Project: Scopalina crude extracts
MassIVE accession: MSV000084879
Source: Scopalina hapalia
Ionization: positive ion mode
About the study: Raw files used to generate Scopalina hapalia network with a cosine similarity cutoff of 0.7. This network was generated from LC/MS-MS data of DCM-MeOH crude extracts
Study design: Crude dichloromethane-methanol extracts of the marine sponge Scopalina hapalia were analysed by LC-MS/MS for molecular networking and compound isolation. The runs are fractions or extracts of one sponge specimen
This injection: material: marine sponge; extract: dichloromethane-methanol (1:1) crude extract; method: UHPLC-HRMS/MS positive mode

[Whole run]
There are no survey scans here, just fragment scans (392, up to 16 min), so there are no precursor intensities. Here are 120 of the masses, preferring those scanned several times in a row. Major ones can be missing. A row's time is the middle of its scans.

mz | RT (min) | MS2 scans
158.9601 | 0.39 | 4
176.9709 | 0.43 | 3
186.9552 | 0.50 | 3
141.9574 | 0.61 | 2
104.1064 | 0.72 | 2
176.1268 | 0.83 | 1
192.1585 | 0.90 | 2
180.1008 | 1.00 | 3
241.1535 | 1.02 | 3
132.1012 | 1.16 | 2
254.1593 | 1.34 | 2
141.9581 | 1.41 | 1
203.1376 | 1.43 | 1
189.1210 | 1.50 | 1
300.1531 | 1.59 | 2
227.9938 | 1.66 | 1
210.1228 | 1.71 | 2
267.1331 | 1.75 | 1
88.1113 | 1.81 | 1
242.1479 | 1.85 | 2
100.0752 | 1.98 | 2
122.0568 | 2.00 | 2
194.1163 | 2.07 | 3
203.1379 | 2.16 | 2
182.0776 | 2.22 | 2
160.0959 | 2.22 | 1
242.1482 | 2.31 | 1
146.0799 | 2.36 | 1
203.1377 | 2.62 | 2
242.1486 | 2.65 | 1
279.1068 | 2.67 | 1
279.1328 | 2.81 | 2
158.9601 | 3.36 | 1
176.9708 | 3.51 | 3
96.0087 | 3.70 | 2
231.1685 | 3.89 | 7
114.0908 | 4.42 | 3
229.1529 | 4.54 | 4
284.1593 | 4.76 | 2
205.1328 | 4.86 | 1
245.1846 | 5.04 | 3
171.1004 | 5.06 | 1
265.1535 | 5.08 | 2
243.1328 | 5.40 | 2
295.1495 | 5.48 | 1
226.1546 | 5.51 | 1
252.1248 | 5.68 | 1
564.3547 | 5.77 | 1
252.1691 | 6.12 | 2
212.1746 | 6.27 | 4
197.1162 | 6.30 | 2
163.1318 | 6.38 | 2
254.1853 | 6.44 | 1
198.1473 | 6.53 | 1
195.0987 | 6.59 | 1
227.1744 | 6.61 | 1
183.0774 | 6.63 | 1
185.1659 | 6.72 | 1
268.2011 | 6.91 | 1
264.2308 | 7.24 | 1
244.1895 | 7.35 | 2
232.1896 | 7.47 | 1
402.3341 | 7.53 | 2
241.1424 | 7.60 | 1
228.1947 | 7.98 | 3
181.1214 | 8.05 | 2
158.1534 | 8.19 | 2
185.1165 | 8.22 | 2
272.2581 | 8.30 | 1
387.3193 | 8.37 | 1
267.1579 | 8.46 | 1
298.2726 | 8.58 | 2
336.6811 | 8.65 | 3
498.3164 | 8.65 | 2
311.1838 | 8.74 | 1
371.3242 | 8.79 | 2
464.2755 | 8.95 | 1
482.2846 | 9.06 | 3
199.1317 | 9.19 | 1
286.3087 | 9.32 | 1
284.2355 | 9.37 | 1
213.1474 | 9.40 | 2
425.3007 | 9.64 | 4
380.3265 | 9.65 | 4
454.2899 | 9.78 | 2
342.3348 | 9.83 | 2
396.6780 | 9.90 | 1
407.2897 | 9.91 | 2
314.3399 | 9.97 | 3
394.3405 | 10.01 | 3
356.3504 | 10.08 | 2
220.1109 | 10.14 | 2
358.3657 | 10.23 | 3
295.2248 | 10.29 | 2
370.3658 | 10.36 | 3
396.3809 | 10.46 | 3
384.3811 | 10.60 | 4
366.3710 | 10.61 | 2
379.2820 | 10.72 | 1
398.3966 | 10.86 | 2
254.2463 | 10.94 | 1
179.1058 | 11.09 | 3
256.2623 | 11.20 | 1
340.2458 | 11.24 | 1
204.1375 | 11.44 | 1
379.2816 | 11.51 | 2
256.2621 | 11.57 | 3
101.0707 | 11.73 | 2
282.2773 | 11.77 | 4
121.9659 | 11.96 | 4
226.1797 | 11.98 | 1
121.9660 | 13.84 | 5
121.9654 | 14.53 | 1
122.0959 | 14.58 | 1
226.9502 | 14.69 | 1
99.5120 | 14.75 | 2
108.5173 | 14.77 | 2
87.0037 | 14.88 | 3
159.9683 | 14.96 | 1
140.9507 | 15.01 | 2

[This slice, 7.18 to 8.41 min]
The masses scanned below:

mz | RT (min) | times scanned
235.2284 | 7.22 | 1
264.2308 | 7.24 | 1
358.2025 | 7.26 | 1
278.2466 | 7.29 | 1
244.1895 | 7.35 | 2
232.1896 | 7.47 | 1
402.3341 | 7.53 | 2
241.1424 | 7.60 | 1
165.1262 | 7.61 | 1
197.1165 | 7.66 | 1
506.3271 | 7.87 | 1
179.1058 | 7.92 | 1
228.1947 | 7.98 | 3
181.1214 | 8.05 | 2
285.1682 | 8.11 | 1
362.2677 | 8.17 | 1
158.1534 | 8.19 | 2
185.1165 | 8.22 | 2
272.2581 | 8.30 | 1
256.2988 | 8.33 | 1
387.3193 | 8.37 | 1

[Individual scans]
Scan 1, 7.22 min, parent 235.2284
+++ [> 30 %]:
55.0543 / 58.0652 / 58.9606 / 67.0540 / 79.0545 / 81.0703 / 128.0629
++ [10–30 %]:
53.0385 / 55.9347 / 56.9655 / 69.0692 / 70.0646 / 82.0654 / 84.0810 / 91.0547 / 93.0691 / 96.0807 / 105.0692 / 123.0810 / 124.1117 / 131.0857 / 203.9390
No formula scored well. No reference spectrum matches.

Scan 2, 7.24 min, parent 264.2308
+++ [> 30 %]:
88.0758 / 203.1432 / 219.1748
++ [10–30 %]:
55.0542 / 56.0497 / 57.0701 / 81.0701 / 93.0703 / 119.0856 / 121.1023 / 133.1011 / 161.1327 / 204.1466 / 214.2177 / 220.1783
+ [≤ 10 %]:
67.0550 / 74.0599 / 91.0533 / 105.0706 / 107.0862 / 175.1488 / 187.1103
Ion formula C17H30NO+; adduct and structure open. Class: Benzene and substituted derivatives.
Peak formulas, by exact mass:
55.0542 = C4H7+
56.0497 = C3H6N+
57.0701 = C4H9+
67.0550 = C5H7+ loss of C12H23NO
74.0599 = C3H8NO+ loss of C14H22
81.0701 = C6H9+ loss of C11H21NO
88.0758 = C4H10NO+ loss of C13H20
93.0703 = C7H9+ loss of C10H21NO
105.0706 = C8H9+ loss of C9H21NO
107.0862 = C8H11+ loss of C9H19NO
119.0856 = C9H11+ loss of C8H19NO
121.1023 = C9H13+ loss of C8H17NO
133.1011 = C10H13+ loss of C7H17NO
161.1327 = C12H17+ loss of C5H13NO
175.1488 = C13H19+ loss of C4H11NO
214.2177 = C13H28NO+ loss of C4H2
219.1748 = C15H23O+ loss of C2H7N

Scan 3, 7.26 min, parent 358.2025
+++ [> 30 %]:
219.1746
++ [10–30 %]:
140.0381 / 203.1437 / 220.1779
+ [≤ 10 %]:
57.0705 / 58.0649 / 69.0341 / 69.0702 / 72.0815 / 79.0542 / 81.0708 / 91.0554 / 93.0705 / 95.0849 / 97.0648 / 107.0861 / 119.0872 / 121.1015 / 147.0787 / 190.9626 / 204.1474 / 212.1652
Ranked ion formulas (unconfirmed): C18H32NO4S+, score 0.58. Top candidate: [M+H]+ of C18H31NO4S. Under C18H32NO4S+: fragment formulas: 219.1746 C15H23O+, 203.1437 C14H19O+, 140.0381 C3H10NO3S+, 95.0849 C7H11+, 93.0705 C7H9+, 81.0708 C6H9+, 79.0542 C6H7+, 69.0702 C5H9+, 58.0649 C3H8N+, 57.0705 C4H9+. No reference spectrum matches.

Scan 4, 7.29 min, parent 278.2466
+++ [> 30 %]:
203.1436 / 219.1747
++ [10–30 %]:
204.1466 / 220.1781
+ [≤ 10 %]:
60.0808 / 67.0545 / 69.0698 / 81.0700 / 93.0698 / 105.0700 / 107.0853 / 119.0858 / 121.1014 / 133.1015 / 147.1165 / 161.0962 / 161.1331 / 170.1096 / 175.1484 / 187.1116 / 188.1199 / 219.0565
Tentative composition C18H32NO+. Some main peaks are unassigned, so the spectrum may be mixed.

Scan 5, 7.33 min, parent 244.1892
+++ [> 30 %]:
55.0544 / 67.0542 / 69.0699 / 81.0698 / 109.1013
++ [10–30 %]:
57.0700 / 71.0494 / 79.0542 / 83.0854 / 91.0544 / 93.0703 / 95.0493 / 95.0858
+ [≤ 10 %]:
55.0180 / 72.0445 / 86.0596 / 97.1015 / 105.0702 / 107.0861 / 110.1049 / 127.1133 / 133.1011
Ion formula C13H26NO3+; adduct and structure open.
Peak formulas, by exact mass:
55.0180 = C3H3O+ loss of C10H23NO2
55.0544 = C4H7+ loss of C9H19NO3
57.0700 = C4H9+ loss of C9H17NO3
67.0542 = C5H7+ loss of C8H19NO3
69.0699 = C5H9+ loss of C8H17NO3
71.0494 = C4H7O+ loss of C9H19NO2
72.0445 = C3H6NO+ loss of C10H20O2
79.0542 = C6H7+
81.0698 = C6H9+ loss of C7H17NO3
83.0854 = C6H11+ loss of C7H15NO3
86.0596 = C4H8NO+ loss of C9H18O2
91.0544 = C7H7+
93.0703 = C7H9+
95.0493 = C6H7O+
95.0858 = C7H11+ loss of C6H15NO3
97.1015 = C7H13+ loss of C6H13NO3
105.0702 = C8H9+
107.0861 = C8H11+
109.1013 = C8H13+ loss of C5H13NO3
133.1011 = C10H13+

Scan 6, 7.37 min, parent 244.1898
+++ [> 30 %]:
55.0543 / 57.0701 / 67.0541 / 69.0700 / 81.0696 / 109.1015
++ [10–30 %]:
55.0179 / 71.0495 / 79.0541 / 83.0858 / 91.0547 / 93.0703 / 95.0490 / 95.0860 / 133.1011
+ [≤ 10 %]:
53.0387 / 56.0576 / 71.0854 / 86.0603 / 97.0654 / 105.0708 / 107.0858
Ion formula C13H26NO3+; adduct and structure open.
Peak formulas, by exact mass:
53.0387 = C4H5+ loss of C9H21NO3
55.0179 = C3H3O+ loss of C10H23NO2
55.0543 = C4H7+ loss of C9H19NO3
57.0701 = C4H9+ loss of C9H17NO3
67.0541 = C5H7+ loss of C8H19NO3
69.0700 = C5H9+ loss of C8H17NO3
71.0495 = C4H7O+ loss of C9H19NO2
71.0854 = C5H11+ loss of C8H15NO3
79.0541 = C6H7+
81.0696 = C6H9+ loss of C7H17NO3
83.0858 = C6H11+ loss of C7H15NO3
86.0603 = C4H8NO+ loss of C9H18O2
91.0547 = C7H7+
93.0703 = C7H9+
95.0490 = C6H7O+
95.0860 = C7H11+ loss of C6H15NO3
97.0654 = C6H9O+ loss of C7H17NO2
105.0708 = C8H9+
107.0858 = C8H11+
109.1015 = C8H13+ loss of C5H13NO3
133.1011 = C10H13+

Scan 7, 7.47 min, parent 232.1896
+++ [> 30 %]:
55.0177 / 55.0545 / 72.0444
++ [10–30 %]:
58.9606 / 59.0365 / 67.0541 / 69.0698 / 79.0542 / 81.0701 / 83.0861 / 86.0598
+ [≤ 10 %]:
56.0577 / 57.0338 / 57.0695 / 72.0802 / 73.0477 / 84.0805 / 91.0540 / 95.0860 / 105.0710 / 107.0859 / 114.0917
C12H26NO3+; most likely C12H25NO3 as [M+H]+. No structure assigned.
Peak formulas, by exact mass:
55.0177 = C3H3O+
55.0545 = C4H7+ loss of C8H19NO3
57.0338 = C3H5O+ loss of C9H21NO2
57.0695 = C4H9+ loss of C8H17NO3
67.0541 = C5H7+
69.0698 = C5H9+ loss of C7H17NO3
72.0444 = C3H6NO+ loss of C9H20O2
72.0802 = C4H10N+ loss of C8H16O3
79.0542 = C6H7+
81.0701 = C6H9+
83.0861 = C6H11+ loss of C6H15NO3
84.0805 = C5H10N+ loss of C7H16O3
86.0598 = C4H8NO+ loss of C8H18O2
91.0540 = C7H7+
95.0860 = C7H11+
107.0859 = C8H11+
114.0917 = C6H12NO+ loss of C6H14O2

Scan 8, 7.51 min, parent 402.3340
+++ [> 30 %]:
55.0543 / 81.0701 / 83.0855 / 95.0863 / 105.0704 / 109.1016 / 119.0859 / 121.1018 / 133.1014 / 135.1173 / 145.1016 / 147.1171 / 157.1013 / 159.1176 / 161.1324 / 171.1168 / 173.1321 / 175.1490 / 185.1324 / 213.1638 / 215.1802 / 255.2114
Ion formula C26H44NO2+; adduct and structure open.
Peak formulas, by exact mass:
55.0543 = C4H7+
81.0701 = C6H9+
83.0855 = C6H11+
95.0863 = C7H11+
105.0704 = C8H9+
109.1016 = C8H13+
119.0859 = C9H11+
121.1018 = C9H13+
133.1014 = C10H13+
135.1173 = C10H15+
145.1016 = C11H13+
147.1171 = C11H15+
157.1013 = C12H13+
159.1176 = C12H15+
161.1324 = C12H17+
171.1168 = C13H15+
173.1321 = C13H17+
175.1490 = C13H19+
185.1324 = C14H17+
213.1638 = C16H21+ loss of C10H23NO2
215.1802 = C16H23+ loss of C10H21NO2
255.2114 = C19H27+ loss of C7H17NO2

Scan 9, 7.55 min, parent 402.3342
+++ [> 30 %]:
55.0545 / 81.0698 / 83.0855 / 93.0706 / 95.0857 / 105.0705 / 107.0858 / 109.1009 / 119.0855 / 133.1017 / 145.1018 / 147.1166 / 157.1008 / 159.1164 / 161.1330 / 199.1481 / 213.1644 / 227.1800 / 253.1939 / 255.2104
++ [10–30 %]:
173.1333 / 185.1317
Ion formula C26H44NO2+; adduct and structure open.
Peak formulas, by exact mass:
55.0545 = C4H7+
81.0698 = C6H9+
83.0855 = C6H11+
93.0706 = C7H9+
95.0857 = C7H11+
105.0705 = C8H9+
107.0858 = C8H11+
109.1009 = C8H13+
119.0855 = C9H11+
133.1017 = C10H13+
145.1018 = C11H13+
147.1166 = C11H15+
157.1008 = C12H13+
159.1164 = C12H15+
161.1330 = C12H17+
173.1333 = C13H17+
199.1481 = C15H19+
213.1644 = C16H21+ loss of C10H23NO2
227.1800 = C17H23+ loss of C9H21NO2
255.2104 = C19H27+ loss of C7H17NO2

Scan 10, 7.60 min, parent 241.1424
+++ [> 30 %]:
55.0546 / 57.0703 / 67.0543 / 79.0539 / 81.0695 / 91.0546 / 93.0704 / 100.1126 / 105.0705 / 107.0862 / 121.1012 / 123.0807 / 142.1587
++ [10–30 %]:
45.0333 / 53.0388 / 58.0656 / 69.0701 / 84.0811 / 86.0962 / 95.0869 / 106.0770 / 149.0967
Precursor loses C6H10O4 to 95.0869. By mass alone: 149.0967 C10H13O+, 123.0807 C8H11O+, 121.1012 C9H13+, 107.0862 C8H11+, 105.0705 C8H9+, 100.1126 C6H14N+, 93.0704 C7H9+, 91.0546 C7H7+, 86.0962 C5H12N+, 84.0811 C5H10N+, 81.0695 C6H9+, 79.0539 C6H7+, 69.0701 C5H9+, 67.0543 C5H7+, 58.0656 C3H8N+, 57.0703 C4H9+, 55.0546 C4H7+, 53.0388 C4H5+, 45.0333 C2H5O+. Commonly read as 91.0546 (benzyl or tropylium), 86.0962 (leucine or isoleucine immonium), 84.0811 (lysine or pipecolate immonium), though other structures fit. No formula scored well. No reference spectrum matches.

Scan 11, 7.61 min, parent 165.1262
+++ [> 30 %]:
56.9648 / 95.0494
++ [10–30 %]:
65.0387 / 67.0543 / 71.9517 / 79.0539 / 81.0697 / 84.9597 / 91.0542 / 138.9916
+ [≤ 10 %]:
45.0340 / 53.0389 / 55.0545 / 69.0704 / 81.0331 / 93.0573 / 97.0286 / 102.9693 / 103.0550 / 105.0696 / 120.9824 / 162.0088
C11H17O+; most likely C11H16O as [M+H]+. No structure assigned.
Peak formulas, by exact mass:
45.0340 = C2H5O+ loss of C9H12
55.0545 = C4H7+ loss of C7H10O
65.0387 = C5H5+ loss of C6H12O
67.0543 = C5H7+ loss of C6H10O
79.0539 = C6H7+ loss of C5H10O
81.0331 = C5H5O+ loss of C6H12
81.0697 = C6H9+ loss of C5H8O
91.0542 = C7H7+ loss of C4H10O
95.0494 = C6H7O+ loss of C5H10

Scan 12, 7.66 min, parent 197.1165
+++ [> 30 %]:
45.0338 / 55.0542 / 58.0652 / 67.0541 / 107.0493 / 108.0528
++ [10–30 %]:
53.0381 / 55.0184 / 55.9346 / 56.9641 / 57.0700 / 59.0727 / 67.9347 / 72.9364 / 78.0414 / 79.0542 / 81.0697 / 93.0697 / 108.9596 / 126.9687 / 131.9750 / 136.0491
Tentative composition C11H17O3+. Some main peaks are unassigned, so the spectrum may be mixed.

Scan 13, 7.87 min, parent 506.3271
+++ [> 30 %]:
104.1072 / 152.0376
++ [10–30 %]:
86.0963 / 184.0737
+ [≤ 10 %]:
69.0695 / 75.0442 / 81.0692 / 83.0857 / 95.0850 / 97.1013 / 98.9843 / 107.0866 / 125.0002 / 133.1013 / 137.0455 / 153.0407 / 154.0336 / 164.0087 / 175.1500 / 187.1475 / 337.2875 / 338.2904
By mass alone: 104.1072 C5H14NO+, 86.0963 C5H12N+. Commonly read as 104.1072 (choline), though other structures fit. No formula scored well. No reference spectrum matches.

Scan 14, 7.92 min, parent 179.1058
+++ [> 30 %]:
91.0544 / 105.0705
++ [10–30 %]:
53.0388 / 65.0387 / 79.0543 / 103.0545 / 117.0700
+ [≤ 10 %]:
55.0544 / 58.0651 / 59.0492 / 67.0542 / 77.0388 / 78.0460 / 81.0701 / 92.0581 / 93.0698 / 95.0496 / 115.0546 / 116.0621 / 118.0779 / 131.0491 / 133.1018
Ion formula C11H15O2+; adduct and structure open.
Peak formulas, by exact mass:
53.0388 = C4H5+ loss of C7H10O2
55.0544 = C4H7+ loss of C7H8O2
59.0492 = C3H7O+ loss of C8H8O
65.0387 = C5H5+ loss of C6H10O2
67.0542 = C5H7+ loss of C6H8O2
77.0388 = C6H5+ loss of C5H10O2
79.0543 = C6H7+ loss of C5H8O2
81.0701 = C6H9+ loss of C5H6O2
91.0544 = C7H7+ loss of C4H8O2
93.0698 = C7H9+ loss of C4H6O2
95.0496 = C6H7O+ loss of C5H8O
103.0545 = C8H7+ loss of C3H8O2
105.0705 = C8H9+ loss of C3H6O2
115.0546 = C9H7+
117.0700 = C9H9+ loss of C2H6O2
133.1018 = C10H13+ loss of CH2O2

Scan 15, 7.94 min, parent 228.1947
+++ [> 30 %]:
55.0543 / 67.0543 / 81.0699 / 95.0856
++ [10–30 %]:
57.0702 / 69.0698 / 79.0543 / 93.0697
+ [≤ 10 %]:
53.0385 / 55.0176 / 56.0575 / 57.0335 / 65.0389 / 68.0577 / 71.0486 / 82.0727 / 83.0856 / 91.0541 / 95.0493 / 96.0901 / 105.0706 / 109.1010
Ion formula C13H26NO2+; adduct and structure open.
Peak formulas, by exact mass:
53.0385 = C4H5+ loss of C9H21NO2
55.0176 = C3H3O+ loss of C10H23NO
55.0543 = C4H7+ loss of C9H19NO2
57.0335 = C3H5O+ loss of C10H21NO
57.0702 = C4H9+ loss of C9H17NO2
65.0389 = C5H5+
67.0543 = C5H7+ loss of C8H19NO2
69.0698 = C5H9+ loss of C8H17NO2
79.0543 = C6H7+
81.0699 = C6H9+ loss of C7H17NO2
83.0856 = C6H11+ loss of C7H15NO2
91.0541 = C7H7+
93.0697 = C7H9+
95.0493 = C6H7O+
95.0856 = C7H11+ loss of C6H15NO2
105.0706 = C8H9+
109.1010 = C8H13+ loss of C5H13NO2

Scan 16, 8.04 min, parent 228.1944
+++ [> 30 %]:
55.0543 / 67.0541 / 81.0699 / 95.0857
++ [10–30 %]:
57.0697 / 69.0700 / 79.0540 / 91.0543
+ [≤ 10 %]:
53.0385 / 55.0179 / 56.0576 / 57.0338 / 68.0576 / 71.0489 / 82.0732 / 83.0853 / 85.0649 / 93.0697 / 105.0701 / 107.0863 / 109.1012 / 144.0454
Ion formula C13H26NO2+; adduct and structure open.
Peak formulas, by exact mass:
53.0385 = C4H5+ loss of C9H21NO2
55.0543 = C4H7+ loss of C9H19NO2
57.0338 = C3H5O+ loss of C10H21NO
57.0697 = C4H9+ loss of C9H17NO2
67.0541 = C5H7+ loss of C8H19NO2
69.0700 = C5H9+ loss of C8H17NO2
79.0540 = C6H7+
81.0699 = C6H9+ loss of C7H17NO2
83.0853 = C6H11+ loss of C7H15NO2
91.0543 = C7H7+
93.0697 = C7H9+
95.0857 = C7H11+ loss of C6H15NO2
109.1012 = C8H13+ loss of C5H13NO2

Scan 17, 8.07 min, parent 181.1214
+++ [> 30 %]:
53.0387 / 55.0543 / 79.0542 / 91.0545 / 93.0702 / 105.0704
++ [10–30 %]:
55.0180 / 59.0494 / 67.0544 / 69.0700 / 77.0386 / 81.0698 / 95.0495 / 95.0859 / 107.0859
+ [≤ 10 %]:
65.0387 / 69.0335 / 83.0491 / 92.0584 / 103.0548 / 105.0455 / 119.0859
C11H17O2+; most likely C11H16O2 as [M+H]+. No structure assigned.
Peak formulas, by exact mass:
53.0387 = C4H5+ loss of C7H12O2
55.0180 = C3H3O+ loss of C8H14O
55.0543 = C4H7+ loss of C7H10O2
59.0494 = C3H7O+ loss of C8H10O
65.0387 = C5H5+ loss of C6H12O2
67.0544 = C5H7+ loss of C6H10O2
69.0335 = C4H5O+ loss of C7H12O
69.0700 = C5H9+ loss of C6H8O2
77.0386 = C6H5+ loss of C5H12O2
79.0542 = C6H7+ loss of C5H10O2
81.0698 = C6H9+ loss of C5H8O2
83.0491 = C5H7O+ loss of C6H10O
91.0545 = C7H7+ loss of C4H10O2
93.0702 = C7H9+ loss of C4H8O2
95.0495 = C6H7O+ loss of C5H10O
95.0859 = C7H11+ loss of C4H6O2
103.0548 = C8H7+
105.0704 = C8H9+ loss of C3H8O2
107.0859 = C8H11+ loss of C3H6O2
119.0859 = C9H11+ loss of C2H6O2
Ranked candidates for C11H16O2 [M+H]+:
Dihydroactinidiolide, CC1(C)CCCC2(C)OC(=O)C=C12, p=26%
5-methyl-6-[(1E,3E)-penta-1,3-dienyl]oxan-2-one, CC=CC=CC1OC(=O)CCC1C, p=6%
C=C(C)C1CC(=O)C2(C)OC2(C)C1, p=5%
6,6,8-trimethyl-2-oxabicyclo[3.3.1]non-7-en-3-one, CC1=CC(C)(C)C2CC(=O)OC1C2, p=3%
not listed, p=60%

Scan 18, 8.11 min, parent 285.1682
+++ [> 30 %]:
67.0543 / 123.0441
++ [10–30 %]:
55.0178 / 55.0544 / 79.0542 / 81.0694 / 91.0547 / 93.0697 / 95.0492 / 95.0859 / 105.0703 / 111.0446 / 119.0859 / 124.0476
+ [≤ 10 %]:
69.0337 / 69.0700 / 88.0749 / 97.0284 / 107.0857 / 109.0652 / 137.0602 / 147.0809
C15H25O5+; most likely C15H24O5 as [M+H]+. No structure assigned.
Peak formulas, by exact mass:
55.0178 = C3H3O+
55.0544 = C4H7+
67.0543 = C5H7+
69.0337 = C4H5O+
69.0700 = C5H9+
79.0542 = C6H7+
81.0694 = C6H9+
91.0547 = C7H7+ loss of C8H18O5
93.0697 = C7H9+ loss of C8H16O5
95.0492 = C6H7O+ loss of C9H18O4
95.0859 = C7H11+ loss of C8H14O5
97.0284 = C5H5O2+ loss of C10H20O3
105.0703 = C8H9+ loss of C7H16O5
107.0857 = C8H11+ loss of C7H14O5
109.0652 = C7H9O+ loss of C8H16O4
111.0446 = C6H7O2+ loss of C9H18O3
119.0859 = C9H11+ loss of C6H14O5
123.0441 = C7H7O2+ loss of C8H18O3
137.0602 = C8H9O2+ loss of C7H16O3
147.0809 = C10H11O+

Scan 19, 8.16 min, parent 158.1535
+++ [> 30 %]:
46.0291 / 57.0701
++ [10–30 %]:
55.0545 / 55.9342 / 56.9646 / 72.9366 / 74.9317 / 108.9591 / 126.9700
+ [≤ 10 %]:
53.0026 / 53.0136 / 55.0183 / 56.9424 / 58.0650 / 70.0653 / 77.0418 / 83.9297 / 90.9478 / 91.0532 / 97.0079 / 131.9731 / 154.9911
C9H20NO+; most likely C9H19NO as [M+H]+. No structure assigned.
Peak formulas, by exact mass:
46.0291 = CH4NO+ loss of C8H16
55.0183 = C3H3O+
55.0545 = C4H7+ loss of C5H13NO
57.0701 = C4H9+ loss of C5H11NO
58.0650 = C3H8N+ loss of C6H12O
70.0653 = C4H8N+ loss of C5H12O

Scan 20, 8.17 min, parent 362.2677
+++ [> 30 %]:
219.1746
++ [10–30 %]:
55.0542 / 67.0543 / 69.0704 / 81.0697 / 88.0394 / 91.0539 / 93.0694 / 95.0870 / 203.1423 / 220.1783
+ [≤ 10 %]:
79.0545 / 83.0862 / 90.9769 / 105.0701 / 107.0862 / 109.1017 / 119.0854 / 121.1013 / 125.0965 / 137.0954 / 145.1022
Tentative composition C22H36NO3+.
Peak formulas, by exact mass:
55.0542 = C4H7+
67.0543 = C5H7+
69.0704 = C5H9+
79.0545 = C6H7+
81.0697 = C6H9+
83.0862 = C6H11+
88.0394 = C3H6NO2+
91.0539 = C7H7+
93.0694 = C7H9+
105.0701 = C8H9+
107.0862 = C8H11+
109.1017 = C8H13+
119.0854 = C9H11+
121.1013 = C9H13+
125.0965 = C8H13O+
137.0954 = C9H13O+
145.1022 = C11H13+
203.1423 = C14H19O+ loss of C8H17NO2
219.1746 = C15H23O+ loss of C7H13NO2

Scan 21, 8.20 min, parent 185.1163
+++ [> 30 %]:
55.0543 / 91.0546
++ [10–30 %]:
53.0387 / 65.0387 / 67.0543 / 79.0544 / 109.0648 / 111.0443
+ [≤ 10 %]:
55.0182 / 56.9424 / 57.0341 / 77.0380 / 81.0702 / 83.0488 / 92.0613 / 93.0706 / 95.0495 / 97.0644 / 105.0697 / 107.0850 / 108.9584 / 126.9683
C10H17O3+; most likely C10H16O3 as [M+H]+. No structure assigned.
Peak formulas, by exact mass:
53.0387 = C4H5+ loss of C6H12O3
55.0182 = C3H3O+ loss of C7H14O2
55.0543 = C4H7+ loss of C6H10O3
65.0387 = C5H5+ loss of C5H12O3
67.0543 = C5H7+ loss of C5H10O3
79.0544 = C6H7+ loss of C4H10O3
81.0702 = C6H9+ loss of C4H8O3
83.0488 = C5H7O+ loss of C5H10O2
91.0546 = C7H7+
95.0495 = C6H7O+ loss of C4H10O2
105.0697 = C8H9+
107.0850 = C8H11+ loss of C2H6O3
109.0648 = C7H9O+ loss of C3H8O2
111.0443 = C6H7O2+ loss of C4H10O

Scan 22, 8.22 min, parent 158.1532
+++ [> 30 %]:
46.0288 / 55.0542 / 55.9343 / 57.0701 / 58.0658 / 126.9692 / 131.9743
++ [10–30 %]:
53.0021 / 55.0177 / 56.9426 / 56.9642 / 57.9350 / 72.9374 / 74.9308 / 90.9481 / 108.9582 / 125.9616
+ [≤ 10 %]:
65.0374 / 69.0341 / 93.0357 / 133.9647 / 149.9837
C9H20NO+; most likely C9H19NO as [M+H]+. No structure assigned.

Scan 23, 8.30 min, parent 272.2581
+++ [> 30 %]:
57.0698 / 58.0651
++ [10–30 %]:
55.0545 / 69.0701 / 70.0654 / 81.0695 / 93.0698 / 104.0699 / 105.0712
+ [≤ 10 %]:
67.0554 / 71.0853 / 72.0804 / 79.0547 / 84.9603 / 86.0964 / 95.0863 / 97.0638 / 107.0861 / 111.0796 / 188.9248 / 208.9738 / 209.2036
Tentative composition C16H34NO2+. This scan alone may not settle the call.
Peak formulas, by exact mass:
55.0545 = C4H7+
57.0698 = C4H9+
58.0651 = C3H8N+
69.0701 = C5H9+
70.0654 = C4H8N+
71.0853 = C5H11+
72.0804 = C4H10N+
79.0547 = C6H7+
81.0695 = C6H9+
86.0964 = C5H12N+ loss of C11H22O2
93.0698 = C7H9+
95.0863 = C7H11+
104.0699 = C4H10NO2+ loss of C12H24
107.0861 = C8H11+

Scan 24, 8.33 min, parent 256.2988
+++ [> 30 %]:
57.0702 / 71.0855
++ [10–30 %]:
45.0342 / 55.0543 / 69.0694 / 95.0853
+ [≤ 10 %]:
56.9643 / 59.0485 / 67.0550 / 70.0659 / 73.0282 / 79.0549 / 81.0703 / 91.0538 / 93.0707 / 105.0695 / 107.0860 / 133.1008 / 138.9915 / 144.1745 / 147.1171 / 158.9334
Ion formula C17H38N+; adduct and structure open. Class: Organonitrogen compounds.
Peak formulas, by exact mass:
55.0543 = C4H7+
57.0702 = C4H9+ loss of C13H29N
69.0694 = C5H9+
71.0855 = C5H11+ loss of C12H27N
144.1745 = C9H22N+ loss of C8H16

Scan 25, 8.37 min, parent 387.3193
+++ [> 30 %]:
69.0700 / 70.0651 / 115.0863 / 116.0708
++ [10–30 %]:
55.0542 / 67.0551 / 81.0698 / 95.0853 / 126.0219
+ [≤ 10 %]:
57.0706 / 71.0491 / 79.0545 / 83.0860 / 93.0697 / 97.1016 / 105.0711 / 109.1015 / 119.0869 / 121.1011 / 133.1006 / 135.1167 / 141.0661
C21H43N2O4+; most likely C21H42N2O4 as [M+H]+. No structure assigned.
Peak formulas, by exact mass:
55.0542 = C4H7+
57.0706 = C4H9+
67.0551 = C5H7+
69.0700 = C5H9+
70.0651 = C4H8N+
71.0491 = C4H7O+
79.0545 = C6H7+
81.0698 = C6H9+
83.0860 = C6H11+
93.0697 = C7H9+
95.0853 = C7H11+
97.1016 = C7H13+
109.1015 = C8H13+
115.0863 = C5H11N2O+
116.0708 = C5H10NO2+
121.1011 = C9H13+
133.1006 = C10H13+
135.1167 = C10H15+
141.0661 = C6H9N2O2+
Ranked candidates for C21H42N2O4 [M+H]+:
3-hydroxyhexadecanoyl ornithine, CCCCCCCCCCCCCC(O)CC(=O)NC(CCCN)C(=O)O, p=11%
not listed, p=89%

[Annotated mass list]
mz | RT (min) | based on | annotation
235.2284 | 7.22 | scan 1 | unlabelled
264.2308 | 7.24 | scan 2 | C17H30NO+
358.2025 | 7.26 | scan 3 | unlabelled
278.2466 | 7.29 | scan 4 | tentatively C18H32NO+ (the spectrum may be mixed)
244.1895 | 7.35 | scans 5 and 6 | C13H26NO3+
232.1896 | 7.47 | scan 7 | probably C12H25NO3 [M+H]+
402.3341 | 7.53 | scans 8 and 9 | C26H44NO2+
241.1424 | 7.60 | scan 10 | unlabelled
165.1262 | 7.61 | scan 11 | probably C11H16O [M+H]+
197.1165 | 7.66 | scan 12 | tentatively C11H17O3+ (the spectrum may be mixed)
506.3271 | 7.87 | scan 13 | unlabelled
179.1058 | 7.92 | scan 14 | C11H15O2+
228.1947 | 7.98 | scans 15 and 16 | C13H26NO2+
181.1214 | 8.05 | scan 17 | probably C11H16O2 [M+H]+
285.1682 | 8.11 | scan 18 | probably C15H24O5 [M+H]+
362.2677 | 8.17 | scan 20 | tentatively C22H36NO3+
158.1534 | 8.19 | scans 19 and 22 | probably C9H19NO [M+H]+
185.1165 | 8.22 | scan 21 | probably C10H16O3 [M+H]+
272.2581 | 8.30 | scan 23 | tentatively C16H34NO2+
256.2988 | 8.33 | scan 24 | C17H38N+
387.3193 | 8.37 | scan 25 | probably C21H42N2O4 [M+H]+